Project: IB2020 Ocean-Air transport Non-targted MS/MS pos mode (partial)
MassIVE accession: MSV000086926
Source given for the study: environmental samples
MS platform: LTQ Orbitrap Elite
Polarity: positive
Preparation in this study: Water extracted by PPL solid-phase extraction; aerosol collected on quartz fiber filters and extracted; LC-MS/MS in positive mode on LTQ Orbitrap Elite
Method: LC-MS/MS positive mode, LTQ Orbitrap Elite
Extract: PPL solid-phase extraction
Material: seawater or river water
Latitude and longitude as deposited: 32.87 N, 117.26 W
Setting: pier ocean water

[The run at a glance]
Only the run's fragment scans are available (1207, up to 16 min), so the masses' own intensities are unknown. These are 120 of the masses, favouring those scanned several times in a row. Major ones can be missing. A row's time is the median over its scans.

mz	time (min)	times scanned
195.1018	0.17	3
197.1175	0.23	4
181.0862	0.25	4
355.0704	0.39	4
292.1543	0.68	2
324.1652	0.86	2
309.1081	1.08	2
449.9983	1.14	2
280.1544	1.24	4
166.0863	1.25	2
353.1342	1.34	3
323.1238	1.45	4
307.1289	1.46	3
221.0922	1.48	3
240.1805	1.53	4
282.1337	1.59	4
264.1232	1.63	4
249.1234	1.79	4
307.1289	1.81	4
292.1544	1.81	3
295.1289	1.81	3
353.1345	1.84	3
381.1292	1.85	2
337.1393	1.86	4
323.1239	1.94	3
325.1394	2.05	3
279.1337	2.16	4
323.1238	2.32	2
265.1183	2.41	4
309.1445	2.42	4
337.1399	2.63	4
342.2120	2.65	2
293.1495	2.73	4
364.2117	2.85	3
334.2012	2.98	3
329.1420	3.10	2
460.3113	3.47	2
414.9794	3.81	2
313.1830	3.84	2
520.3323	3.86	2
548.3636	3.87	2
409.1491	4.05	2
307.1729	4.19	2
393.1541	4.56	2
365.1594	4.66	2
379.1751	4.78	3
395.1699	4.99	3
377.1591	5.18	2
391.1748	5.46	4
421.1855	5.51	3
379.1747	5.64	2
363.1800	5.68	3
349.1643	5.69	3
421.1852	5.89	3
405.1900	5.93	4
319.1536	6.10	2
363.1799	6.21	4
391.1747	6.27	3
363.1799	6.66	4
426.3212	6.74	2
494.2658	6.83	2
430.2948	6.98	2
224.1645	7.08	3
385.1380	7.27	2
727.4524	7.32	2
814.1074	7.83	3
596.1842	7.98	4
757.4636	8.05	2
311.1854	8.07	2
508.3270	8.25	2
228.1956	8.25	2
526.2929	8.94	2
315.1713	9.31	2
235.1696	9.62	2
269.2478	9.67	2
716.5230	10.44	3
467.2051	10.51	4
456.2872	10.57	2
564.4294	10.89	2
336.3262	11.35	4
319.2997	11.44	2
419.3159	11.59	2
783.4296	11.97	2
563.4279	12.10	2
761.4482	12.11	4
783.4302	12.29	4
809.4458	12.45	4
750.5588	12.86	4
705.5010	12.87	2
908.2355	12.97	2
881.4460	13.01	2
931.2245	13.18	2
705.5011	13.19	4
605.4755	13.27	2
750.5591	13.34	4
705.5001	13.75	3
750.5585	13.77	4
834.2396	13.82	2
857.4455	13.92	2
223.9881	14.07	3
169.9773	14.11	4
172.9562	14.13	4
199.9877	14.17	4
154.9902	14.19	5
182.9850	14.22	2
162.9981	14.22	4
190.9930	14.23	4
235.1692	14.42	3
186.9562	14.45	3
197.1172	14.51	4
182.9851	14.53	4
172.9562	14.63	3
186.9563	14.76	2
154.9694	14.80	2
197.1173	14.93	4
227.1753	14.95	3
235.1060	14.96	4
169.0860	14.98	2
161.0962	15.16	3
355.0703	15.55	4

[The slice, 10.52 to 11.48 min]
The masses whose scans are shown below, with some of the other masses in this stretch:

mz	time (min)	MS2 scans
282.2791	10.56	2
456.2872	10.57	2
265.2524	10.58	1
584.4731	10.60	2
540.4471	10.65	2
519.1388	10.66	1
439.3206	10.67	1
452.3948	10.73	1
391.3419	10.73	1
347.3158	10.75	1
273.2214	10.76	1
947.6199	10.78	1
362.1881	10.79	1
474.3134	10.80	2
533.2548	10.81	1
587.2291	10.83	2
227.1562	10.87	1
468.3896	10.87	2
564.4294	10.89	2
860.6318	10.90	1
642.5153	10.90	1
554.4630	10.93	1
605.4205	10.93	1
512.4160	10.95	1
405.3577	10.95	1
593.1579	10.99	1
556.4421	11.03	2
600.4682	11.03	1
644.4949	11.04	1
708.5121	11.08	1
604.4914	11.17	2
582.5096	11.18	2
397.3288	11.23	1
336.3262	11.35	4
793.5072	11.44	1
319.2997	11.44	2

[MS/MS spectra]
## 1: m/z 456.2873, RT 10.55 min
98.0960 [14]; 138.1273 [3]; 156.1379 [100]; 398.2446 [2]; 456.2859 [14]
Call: Small ions: 156.1379 C9H18NO+, 98.0960 C6H12N+. Ranked ion formulas (unconfirmed): C24H43NO5P+, score 0.43.

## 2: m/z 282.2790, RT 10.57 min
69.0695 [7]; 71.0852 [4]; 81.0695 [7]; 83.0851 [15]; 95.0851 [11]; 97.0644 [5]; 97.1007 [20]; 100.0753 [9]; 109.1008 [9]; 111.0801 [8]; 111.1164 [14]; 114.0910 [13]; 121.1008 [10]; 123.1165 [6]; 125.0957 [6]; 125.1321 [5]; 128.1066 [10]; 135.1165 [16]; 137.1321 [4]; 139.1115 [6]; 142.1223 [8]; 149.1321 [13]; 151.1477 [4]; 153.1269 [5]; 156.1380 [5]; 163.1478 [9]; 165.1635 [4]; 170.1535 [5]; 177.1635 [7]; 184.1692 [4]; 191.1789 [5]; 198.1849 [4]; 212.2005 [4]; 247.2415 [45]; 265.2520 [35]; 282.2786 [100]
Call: Tentatively the lipid FA 18:1 amide (C18H35NO, [M+H]+). Confidence 0.53.
Annotated peaks:
- 282.2786 = C18H36NO+ (precursor)
- 265.2520 = C18H33O+ (loss of NH3)
- 247.2415 = C18H31+ (loss of H2O + NH3)
- 212.2005 = C13H26NO+ (loss of C5H10)
- 198.1849 = C12H24NO+ (loss of C6H12)
- 184.1692 = C11H22NO+ (loss of C7H14)
- 170.1535 = C10H20NO+ (loss of C8H16)
- 165.1635 = C12H21+ (loss of C6H15NO)
- 156.1380 = C9H18NO+ (loss of C9H18)
- 153.1269 = C10H17O+ (loss of C8H19N)
- 151.1477 = C11H19+ (loss of C7H17NO)
- 149.1321 = C11H17+
- 142.1223 = C8H16NO+ (loss of C10H20)
- 139.1115 = C9H15O+ (loss of C9H21N)
- 137.1321 = C10H17+ (loss of C8H19NO)
- 135.1165 = C10H15+
- 128.1066 = C7H14NO+ (loss of C11H22)
- 125.1321 = C9H17+ (loss of C9H19NO)
- 125.0957 = C8H13O+ (loss of C10H23N)
- 123.1165 = C9H15+ (loss of C9H21NO)
- 121.1008 = C9H13+
- 114.0910 = C6H12NO+ (loss of C12H24)
- 111.1164 = C8H15+ (loss of C10H21NO)
- 111.0801 = C7H11O+ (loss of C11H25N)
- 109.1008 = C8H13+ (loss of C10H23NO)
- 100.0753 = C5H10NO+ (loss of C13H26)
- 97.1007 = C7H13+ (loss of C11H23NO)
- 97.0644 = C6H9O+ (loss of C12H27N)
- 95.0851 = C7H11+ (loss of C11H25NO)
- 83.0851 = C6H11+ (loss of C12H25NO)
- 81.0695 = C6H9+
- 71.0852 = C5H11+
- 69.0695 = C5H9+

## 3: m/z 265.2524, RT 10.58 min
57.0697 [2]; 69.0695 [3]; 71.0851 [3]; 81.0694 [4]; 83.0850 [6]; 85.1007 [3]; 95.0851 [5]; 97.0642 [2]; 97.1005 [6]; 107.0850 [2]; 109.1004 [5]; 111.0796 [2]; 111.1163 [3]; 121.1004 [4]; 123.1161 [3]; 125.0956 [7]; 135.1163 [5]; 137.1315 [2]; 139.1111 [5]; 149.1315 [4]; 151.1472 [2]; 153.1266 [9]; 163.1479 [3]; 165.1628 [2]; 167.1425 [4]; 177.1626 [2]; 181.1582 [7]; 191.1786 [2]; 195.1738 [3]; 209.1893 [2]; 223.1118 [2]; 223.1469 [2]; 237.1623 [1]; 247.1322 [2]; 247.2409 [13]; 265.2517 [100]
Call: Comes out with scan 2, and the two masses fit one molecule, C18H35NO, as [M+H]+ there and [M+H-NH3]+ here. That would make the ion C18H33O+.
Annotated peaks:
- 265.2517 = C18H33O+ (precursor)
- 247.2409 = C18H31+ (loss of H2O)
- 209.1893 = C14H25O+ (loss of C4H8)
- 195.1738 = C13H23O+ (loss of C5H10)
- 191.1786 = C14H23+ (loss of C4H10O)
- 181.1582 = C12H21O+ (loss of C6H12)
- 177.1626 = C13H21+ (loss of C5H12O)
- 167.1425 = C11H19O+ (loss of C7H14)
- 165.1628 = C12H21+ (loss of C6H12O)
- 163.1479 = C12H19+ (loss of C6H14O)
- 153.1266 = C10H17O+ (loss of C8H16)
- 151.1472 = C11H19+ (loss of C7H14O)
- 149.1315 = C11H17+ (loss of C7H16O)
- 139.1111 = C9H15O+ (loss of C9H18)
- 137.1315 = C10H17+ (loss of C8H16O)
- 135.1163 = C10H15+ (loss of C8H18O)
- 125.0956 = C8H13O+ (loss of C10H20)
- 123.1161 = C9H15+ (loss of C9H18O)
- 121.1004 = C9H13+ (loss of C9H20O)
- 111.1163 = C8H15+ (loss of C10H18O)
- 111.0796 = C7H11O+ (loss of C11H22)
- 109.1004 = C8H13+ (loss of C10H20O)
- 107.0850 = C8H11+ (loss of C10H22O)
- 97.1005 = C7H13+ (loss of C11H20O)
- 97.0642 = C6H9O+ (loss of C12H24)
- 95.0851 = C7H11+ (loss of C11H22O)
- 85.1007 = C6H13+ (loss of C12H20O)
- 83.0850 = C6H11+ (loss of C12H22O)
- 81.0694 = C6H9+ (loss of C12H24O)
- 71.0851 = C5H11+ (loss of C13H22O)
- 69.0695 = C5H9+ (loss of C13H24O)
- 57.0697 = C4H9+

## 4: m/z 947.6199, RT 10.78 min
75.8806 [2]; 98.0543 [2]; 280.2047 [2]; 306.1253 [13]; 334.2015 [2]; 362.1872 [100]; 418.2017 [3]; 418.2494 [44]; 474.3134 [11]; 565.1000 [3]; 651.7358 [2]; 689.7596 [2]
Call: Tentative composition C56H89N2O6P2+. Another ion of the same compound would help confirm this. Confidence 0.66.
Annotated peaks:
- 474.3134 = C35H40N+
- 418.2494 = C24H37NO3P+
- 362.1872 = C20H29NO3P+
- 306.1253 = C16H21NO3P+

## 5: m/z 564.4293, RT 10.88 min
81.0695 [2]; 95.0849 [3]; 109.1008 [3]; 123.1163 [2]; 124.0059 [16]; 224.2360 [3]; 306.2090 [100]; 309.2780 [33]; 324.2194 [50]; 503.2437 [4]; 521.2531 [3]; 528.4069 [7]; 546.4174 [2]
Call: C30H62NO6S+; most likely C30H61NO6S as [M+H]+. No structure assigned. Confidence 0.97. Likely class: Fatty Acyls.
Structure candidates for C30H61NO6S [M+H]+, most likely first:
- CCCCCCCCCCCCCC(O)C(=O)NC(CS(=O)(=O)O)C(O)CCCCCCCCCCCC (0.13)
- other (0.87)
Annotated peaks:
- 528.4069 = C30H58NO4S+ (loss of 2 H2O)
- 324.2194 = C15H34NO4S+
- 309.2780 = C20H37O2+
- 306.2090 = C15H32NO3S+
- 124.0059 = C2H6NO3S+

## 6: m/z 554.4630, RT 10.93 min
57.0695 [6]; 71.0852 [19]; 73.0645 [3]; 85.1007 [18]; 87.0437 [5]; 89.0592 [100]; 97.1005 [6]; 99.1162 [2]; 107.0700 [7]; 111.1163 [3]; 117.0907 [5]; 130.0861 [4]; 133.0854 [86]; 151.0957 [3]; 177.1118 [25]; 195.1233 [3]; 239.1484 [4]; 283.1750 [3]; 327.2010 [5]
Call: [M+NH4]+ of C29H60O8; a weak lead is CCCCCCCCCCCCCCCOCCOCCOCCOCCOCCOCCOCCO or something close to it. Confidence 0.63. Likely class: Organooxygen compounds.
Annotated peaks:
- 327.2010 = C14H31O8+
- 239.1484 = C10H23O6+
- 117.0907 = C6H13O2+
- 107.0700 = C4H11O3+
- 97.1005 = C7H13+
- 87.0437 = C4H7O2+
- 85.1007 = C6H13+
- 71.0852 = C5H11+
- 57.0695 = C4H9+

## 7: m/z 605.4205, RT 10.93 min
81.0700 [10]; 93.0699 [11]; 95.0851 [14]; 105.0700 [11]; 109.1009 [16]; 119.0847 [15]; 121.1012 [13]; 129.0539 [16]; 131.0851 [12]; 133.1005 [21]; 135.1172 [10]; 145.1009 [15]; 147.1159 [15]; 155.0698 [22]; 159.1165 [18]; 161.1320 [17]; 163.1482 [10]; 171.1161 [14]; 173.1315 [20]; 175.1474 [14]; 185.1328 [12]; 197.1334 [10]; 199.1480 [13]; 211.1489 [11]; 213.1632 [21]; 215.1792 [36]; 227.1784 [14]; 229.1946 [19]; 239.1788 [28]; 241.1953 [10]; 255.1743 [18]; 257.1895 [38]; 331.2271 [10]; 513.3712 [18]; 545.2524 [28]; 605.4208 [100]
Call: Small ions: 173.1315 C13H17+, 171.1161 C13H15+, 161.1320 C12H17+, 159.1165 C12H15+, 155.0698 C8H11O3+, 147.1159 C11H15+, 145.1009 C11H13+, 133.1005 C10H13+, 131.0851 C10H11+, 129.0539 C6H9O3+, 121.1012 C9H13+, 119.0847 C9H11+, 109.1009 C8H13+, 105.0700 C8H9+, 95.0851 C7H11+, 93.0699 C7H9+, 81.0700 C6H9+.

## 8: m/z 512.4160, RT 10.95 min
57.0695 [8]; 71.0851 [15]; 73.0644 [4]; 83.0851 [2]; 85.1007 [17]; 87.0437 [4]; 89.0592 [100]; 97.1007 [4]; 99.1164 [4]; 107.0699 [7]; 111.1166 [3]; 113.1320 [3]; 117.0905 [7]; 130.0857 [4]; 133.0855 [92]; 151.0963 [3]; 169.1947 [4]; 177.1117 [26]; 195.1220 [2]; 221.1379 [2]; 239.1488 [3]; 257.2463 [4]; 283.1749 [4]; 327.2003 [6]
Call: [M+NH4]+ of C26H54O8; a weak lead is Dodecylheptaglycol, CCCCCCCCCCCCOCCOCCOCCOCCOCCOCCOCCO or something close to it. Confidence 0.69. Likely class: Organooxygen compounds.
Annotated peaks:
- 327.2003 = C14H31O8+ (loss of C12H27N)
- 177.1117 = C8H17O4+
- 133.0855 = C6H13O3+
- 117.0905 = C6H13O2+
- 107.0699 = C4H11O3+
- 99.1164 = C7H15+
- 97.1007 = C7H13+
- 89.0592 = C4H9O2+
- 85.1007 = C6H13+
- 73.0644 = C4H9O+
- 71.0851 = C5H11+
- 57.0695 = C4H9+

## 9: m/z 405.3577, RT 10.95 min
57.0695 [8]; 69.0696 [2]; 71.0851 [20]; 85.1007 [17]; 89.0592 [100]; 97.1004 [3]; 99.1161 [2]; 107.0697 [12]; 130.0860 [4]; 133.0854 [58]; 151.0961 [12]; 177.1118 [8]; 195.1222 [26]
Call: C23H49O5+; most likely C23H48O5 as [M+H]+. No structure assigned. Confidence 0.99. Likely class: Organooxygen compounds.
Annotated peaks:
- 195.1222 = C8H19O5+
- 151.0961 = C6H15O4+
- 107.0697 = C4H11O3+
- 85.1007 = C6H13+
- 71.0851 = C5H11+
- 57.0695 = C4H9+

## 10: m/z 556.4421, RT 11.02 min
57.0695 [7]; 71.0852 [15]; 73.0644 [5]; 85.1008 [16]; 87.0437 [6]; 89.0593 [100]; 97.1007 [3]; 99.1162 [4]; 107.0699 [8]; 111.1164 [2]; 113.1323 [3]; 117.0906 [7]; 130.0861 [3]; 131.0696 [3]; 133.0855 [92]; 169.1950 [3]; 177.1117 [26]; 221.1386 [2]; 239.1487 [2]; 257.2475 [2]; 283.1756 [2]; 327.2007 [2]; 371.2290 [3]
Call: [M+NH4]+ of C28H58O9; a weak lead is Octaethylene glycol monododecyl ether, CCCCCCCCCCCCOCCOCCOCCOCCOCCOCCOCCOCCO or something close to it. Confidence 0.57. Likely class: Organooxygen compounds.
Annotated peaks:
- 177.1117 = C8H17O4+
- 133.0855 = C6H13O3+
- 117.0906 = C6H13O2+
- 107.0699 = C4H11O3+
- 89.0593 = C4H9O2+
- 87.0437 = C4H7O2+
- 85.1008 = C6H13+
- 73.0644 = C4H9O+
- 71.0852 = C5H11+
- 57.0695 = C4H9+

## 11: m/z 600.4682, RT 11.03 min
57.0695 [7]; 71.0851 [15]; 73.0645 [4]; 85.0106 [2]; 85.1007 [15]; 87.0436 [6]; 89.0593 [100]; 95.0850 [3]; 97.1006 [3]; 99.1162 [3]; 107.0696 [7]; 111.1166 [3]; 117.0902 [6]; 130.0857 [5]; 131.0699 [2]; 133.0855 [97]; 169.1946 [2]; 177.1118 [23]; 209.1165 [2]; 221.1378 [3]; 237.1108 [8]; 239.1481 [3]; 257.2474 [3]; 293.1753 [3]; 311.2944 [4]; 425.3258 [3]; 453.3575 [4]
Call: Level 3: C30H62O10 | [M+NH4]+ | Polidocanol or isomer | CCCCCCCCCCCCOCCOCCOCCOCCOCCOCCOCCOCCOCCO The spectrum does not place double bonds or branches. (Organooxygen compounds).
Annotated peaks:
- 257.2474 = C16H33O2+
- 221.1378 = C10H21O5+
- 177.1118 = C8H17O4+
- 169.1946 = C12H25+
- 133.0855 = C6H13O3+
- 131.0699 = C6H11O3+
- 117.0902 = C6H13O2+
- 111.1166 = C8H15+
- 107.0696 = C4H11O3+
- 99.1162 = C7H15+
- 97.1006 = C7H13+
- 89.0593 = C4H9O2+
- 87.0436 = C4H7O2+
- 85.1007 = C6H13+
- 73.0645 = C4H9O+
- 71.0851 = C5H11+
- 57.0695 = C4H9+

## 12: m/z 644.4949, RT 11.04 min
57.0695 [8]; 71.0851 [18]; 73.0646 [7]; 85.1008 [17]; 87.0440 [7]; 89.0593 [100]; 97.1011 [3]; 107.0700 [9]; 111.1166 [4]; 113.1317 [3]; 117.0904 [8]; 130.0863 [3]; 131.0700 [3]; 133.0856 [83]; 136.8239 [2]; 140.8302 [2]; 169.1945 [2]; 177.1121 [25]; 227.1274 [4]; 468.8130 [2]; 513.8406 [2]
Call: [M+NH4]+ of C32H66O11; a weak lead is CCCCCCCCCCCCOCCOCCOCCOCCOCCOCCOCCOCCOCCOCCO or something close to it. Confidence 0.52. Likely class: Organooxygen compounds.
Annotated peaks:
- 177.1121 = C8H17O4+
- 133.0856 = C6H13O3+
- 117.0904 = C6H13O2+
- 107.0700 = C4H11O3+
- 89.0593 = C4H9O2+
- 87.0440 = C4H7O2+
- 85.1008 = C6H13+
- 73.0646 = C4H9O+
- 71.0851 = C5H11+
- 57.0695 = C4H9+

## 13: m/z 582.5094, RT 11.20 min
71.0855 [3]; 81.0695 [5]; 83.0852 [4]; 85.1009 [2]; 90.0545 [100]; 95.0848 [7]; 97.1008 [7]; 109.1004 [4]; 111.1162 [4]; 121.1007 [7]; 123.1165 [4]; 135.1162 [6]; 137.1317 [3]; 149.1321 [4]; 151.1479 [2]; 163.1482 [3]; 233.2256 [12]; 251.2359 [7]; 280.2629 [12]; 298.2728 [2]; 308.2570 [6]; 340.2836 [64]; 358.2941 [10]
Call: Composition C35H68NO5+; not identified further. Confidence 1.00. Likely class: Carboxylic acids and derivatives.
Annotated peaks:
- 358.2941 = C20H40NO4+
- 340.2836 = C20H38NO3+
- 308.2570 = C19H34NO2+
- 280.2629 = C18H34NO+
- 251.2359 = C17H31O+
- 233.2256 = C17H29+
- 135.1162 = C10H15+
- 121.1007 = C9H13+
- 111.1162 = C8H15+
- 109.1004 = C8H13+
- 97.1008 = C7H13+
- 95.0848 = C7H11+
- 90.0545 = C3H8NO2+
- 81.0695 = C6H9+

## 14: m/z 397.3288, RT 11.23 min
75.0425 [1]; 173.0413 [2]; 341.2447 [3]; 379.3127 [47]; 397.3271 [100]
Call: Composition C22H46NaO4+; not identified further. Another ion of the same compound would help confirm this.

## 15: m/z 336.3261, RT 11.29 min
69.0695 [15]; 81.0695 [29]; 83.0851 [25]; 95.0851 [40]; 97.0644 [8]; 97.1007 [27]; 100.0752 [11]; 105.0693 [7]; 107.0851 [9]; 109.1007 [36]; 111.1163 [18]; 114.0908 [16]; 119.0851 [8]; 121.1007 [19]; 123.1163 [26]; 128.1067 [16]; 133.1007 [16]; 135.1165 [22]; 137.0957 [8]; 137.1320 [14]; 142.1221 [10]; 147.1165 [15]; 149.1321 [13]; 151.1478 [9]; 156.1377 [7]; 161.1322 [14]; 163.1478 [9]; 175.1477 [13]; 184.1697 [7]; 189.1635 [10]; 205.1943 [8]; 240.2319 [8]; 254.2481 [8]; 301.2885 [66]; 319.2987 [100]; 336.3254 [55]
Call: Tentatively the lipid FA 22:2 amide (C22H41NO, [M+H]+). Confidence 0.62.
Annotated peaks:
- 336.3254 = C22H42NO+ (precursor)
- 319.2987 = C22H39O+ (loss of NH3)
- 301.2885 = C22H37+ (loss of H2O + NH3)
- 240.2319 = C15H30NO+ (loss of C7H12)
- 205.1943 = C15H25+ (loss of C7H17NO)
- 184.1697 = C11H22NO+ (loss of C11H20)
- 175.1477 = C13H19+
- 163.1478 = C12H19+ (loss of C10H23NO)
- 161.1322 = C12H17+
- 156.1377 = C9H18NO+ (loss of C13H24)
- 151.1478 = C11H19+ (loss of C11H23NO)
- 149.1321 = C11H17+ (loss of C11H25NO)
- 147.1165 = C11H15+
- 142.1221 = C8H16NO+ (loss of C14H26)
- 137.1320 = C10H17+ (loss of C12H25NO)
- 137.0957 = C9H13O+ (loss of C13H29N)
- 135.1165 = C10H15+
- 133.1007 = C10H13+
- 128.1067 = C7H14NO+
- 123.1163 = C9H15+
- 121.1007 = C9H13+
- 119.0851 = C9H11+
- 114.0908 = C6H12NO+
- 111.1163 = C8H15+
- 109.1007 = C8H13+
- 107.0851 = C8H11+
- 105.0693 = C8H9+
- 100.0752 = C5H10NO+
- 97.1007 = C7H13+
- 97.0644 = C6H9O+
- 95.0851 = C7H11+
- 83.0851 = C6H11+
- 81.0695 = C6H9+
- 69.0695 = C5H9+

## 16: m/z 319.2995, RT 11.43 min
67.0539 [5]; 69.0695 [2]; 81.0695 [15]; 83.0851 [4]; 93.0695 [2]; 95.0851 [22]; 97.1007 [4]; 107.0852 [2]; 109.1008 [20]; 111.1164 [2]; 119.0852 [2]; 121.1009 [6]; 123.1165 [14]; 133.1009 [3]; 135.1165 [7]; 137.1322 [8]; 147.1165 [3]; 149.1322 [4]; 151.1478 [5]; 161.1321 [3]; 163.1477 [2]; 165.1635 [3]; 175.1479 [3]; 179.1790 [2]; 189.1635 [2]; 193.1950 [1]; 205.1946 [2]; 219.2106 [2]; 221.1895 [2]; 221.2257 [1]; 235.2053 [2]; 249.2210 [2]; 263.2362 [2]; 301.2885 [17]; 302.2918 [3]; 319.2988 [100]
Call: Composition C22H39O+; not identified further. Confidence 1.00. Likely class: Fatty Acyls.
Annotated peaks:
- 319.2988 = C22H39O+ (precursor)
- 301.2885 = C22H37+ (loss of H2O)
- 263.2362 = C18H31O+ (loss of C4H8)
- 249.2210 = C17H29O+ (loss of C5H10)
- 235.2053 = C16H27O+ (loss of C6H12)
- 221.2257 = C16H29+ (loss of C6H10O)
- 221.1895 = C15H25O+ (loss of C7H14)
- 219.2106 = C16H27+ (loss of C6H12O)
- 205.1946 = C15H25+ (loss of C7H14O)
- 193.1950 = C14H25+ (loss of C8H14O)
- 189.1635 = C14H21+ (loss of C8H18O)
- 179.1790 = C13H23+ (loss of C9H16O)
- 175.1479 = C13H19+ (loss of C9H20O)
- 165.1635 = C12H21+ (loss of C10H18O)
- 163.1477 = C12H19+ (loss of C10H20O)
- 161.1321 = C12H17+ (loss of C10H22O)
- 151.1478 = C11H19+ (loss of C11H20O)
- 149.1322 = C11H17+ (loss of C11H22O)
- 147.1165 = C11H15+ (loss of C11H24O)
- 137.1322 = C10H17+ (loss of C12H22O)
- 135.1165 = C10H15+ (loss of C12H24O)
- 133.1009 = C10H13+ (loss of C12H26O)
- 123.1165 = C9H15+ (loss of C13H24O)
- 121.1009 = C9H13+ (loss of C13H26O)
- 119.0852 = C9H11+
- 111.1164 = C8H15+
- 109.1008 = C8H13+
- 107.0852 = C8H11+
- 97.1007 = C7H13+
- 95.0851 = C7H11+
- 93.0695 = C7H9+
- 83.0851 = C6H11+
- 81.0695 = C6H9+
- 69.0695 = C5H9+
- 67.0539 = C5H7+

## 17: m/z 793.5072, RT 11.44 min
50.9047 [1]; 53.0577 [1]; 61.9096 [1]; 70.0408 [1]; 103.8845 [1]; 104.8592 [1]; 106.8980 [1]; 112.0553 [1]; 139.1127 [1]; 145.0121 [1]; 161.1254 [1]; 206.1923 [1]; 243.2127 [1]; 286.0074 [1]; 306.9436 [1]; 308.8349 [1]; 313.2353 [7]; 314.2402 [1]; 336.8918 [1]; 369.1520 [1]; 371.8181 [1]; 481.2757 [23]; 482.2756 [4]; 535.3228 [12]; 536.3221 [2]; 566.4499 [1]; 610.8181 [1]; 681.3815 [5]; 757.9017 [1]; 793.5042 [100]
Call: Tentative composition C42H74NaO12+. Confidence 0.58.
Structure candidates for C42H74O12 [M+Na]+, most likely first:
- CCCCC(CC)COC(=O)CCCCC(=O)OCC(C)COC(=O)CCCCC(=O)OCC(C)COC(=O)CCCCC(=O)OCC(CC)CCCC (in silico) (0.11)
- other (0.89)
Annotated peaks:
- 793.5042 = C42H74NaO12+ (precursor)
- 681.3815 = C34H58NaO12+ (loss of C8H16)
- 481.2757 = C24H42NaO8+
- 313.2353 = C18H33O4+
- 145.0121 = C5H5O5+

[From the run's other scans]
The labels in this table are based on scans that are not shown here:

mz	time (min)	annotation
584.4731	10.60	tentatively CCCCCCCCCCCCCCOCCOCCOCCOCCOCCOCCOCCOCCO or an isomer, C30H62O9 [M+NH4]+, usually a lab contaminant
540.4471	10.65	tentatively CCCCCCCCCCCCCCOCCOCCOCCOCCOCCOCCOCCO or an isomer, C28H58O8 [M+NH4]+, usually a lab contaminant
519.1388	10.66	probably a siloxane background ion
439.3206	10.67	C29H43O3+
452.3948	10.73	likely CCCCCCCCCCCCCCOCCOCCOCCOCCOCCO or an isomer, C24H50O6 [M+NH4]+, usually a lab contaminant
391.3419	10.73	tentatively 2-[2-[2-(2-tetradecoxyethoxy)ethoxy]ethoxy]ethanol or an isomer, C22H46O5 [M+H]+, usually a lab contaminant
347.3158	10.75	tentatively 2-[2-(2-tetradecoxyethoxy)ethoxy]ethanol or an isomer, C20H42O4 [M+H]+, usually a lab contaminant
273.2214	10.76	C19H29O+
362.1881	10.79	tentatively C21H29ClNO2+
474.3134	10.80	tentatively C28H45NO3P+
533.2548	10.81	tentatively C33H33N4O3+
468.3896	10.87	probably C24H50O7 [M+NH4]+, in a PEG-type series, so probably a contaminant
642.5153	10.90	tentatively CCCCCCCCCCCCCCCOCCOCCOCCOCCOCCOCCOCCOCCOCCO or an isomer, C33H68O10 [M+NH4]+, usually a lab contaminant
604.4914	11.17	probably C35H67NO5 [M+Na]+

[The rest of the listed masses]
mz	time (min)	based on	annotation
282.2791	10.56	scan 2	tentatively FA 18:1 amide, C18H35NO [M+H]+, usually a lab contaminant
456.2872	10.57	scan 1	no label
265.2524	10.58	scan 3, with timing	probably [M+H-NH3]+ of the molecule that gives 282.2791 (tentatively FA 18:1 amide), usually a lab contaminant
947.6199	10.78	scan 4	tentatively C56H89N2O6P2+
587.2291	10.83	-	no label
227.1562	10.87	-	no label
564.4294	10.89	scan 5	probably C30H61NO6S [M+H]+
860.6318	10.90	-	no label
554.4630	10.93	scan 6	tentatively CCCCCCCCCCCCCCCOCCOCCOCCOCCOCCOCCOCCO or an isomer, C29H60O8 [M+NH4]+, usually a lab contaminant
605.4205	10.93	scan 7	no label
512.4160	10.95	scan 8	tentatively Dodecylheptaglycol or an isomer, C26H54O8 [M+NH4]+, usually a lab contaminant
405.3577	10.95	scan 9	probably C23H48O5 [M+H]+
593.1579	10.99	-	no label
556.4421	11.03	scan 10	tentatively Octaethylene glycol monododecyl ether or an isomer, C28H58O9 [M+NH4]+, usually a lab contaminant
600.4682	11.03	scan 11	tentatively Polidocanol or an isomer, C30H62O10 [M+NH4]+, usually a lab contaminant
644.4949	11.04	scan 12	tentatively CCCCCCCCCCCCOCCOCCOCCOCCOCCOCCOCCOCCOCCOCCO or an isomer, C32H66O11 [M+NH4]+, usually a lab contaminant
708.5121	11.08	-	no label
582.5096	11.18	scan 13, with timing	probably [M+H]+ of the molecule that gives 604.4914 (C35H67NO5)
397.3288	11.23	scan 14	probably C22H46NaO4+
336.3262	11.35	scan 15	tentatively FA 22:2 amide, C22H41NO [M+H]+, usually a lab contaminant
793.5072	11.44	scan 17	tentatively C42H74NaO12+
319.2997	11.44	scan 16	C22H39O+

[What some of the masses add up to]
- At 10.56 min, 2 masses probably come from one molecule, tentatively FA 18:1 amide (C18H35NO), usually a lab contaminant: 282.2791 [M+H]+ and 265.2524 [M+H-NH3]+.
- At 11.17 min, 2 masses probably come from one molecule, C35H67NO5: 604.4914 [M+Na]+ and 582.5096 [M+H]+.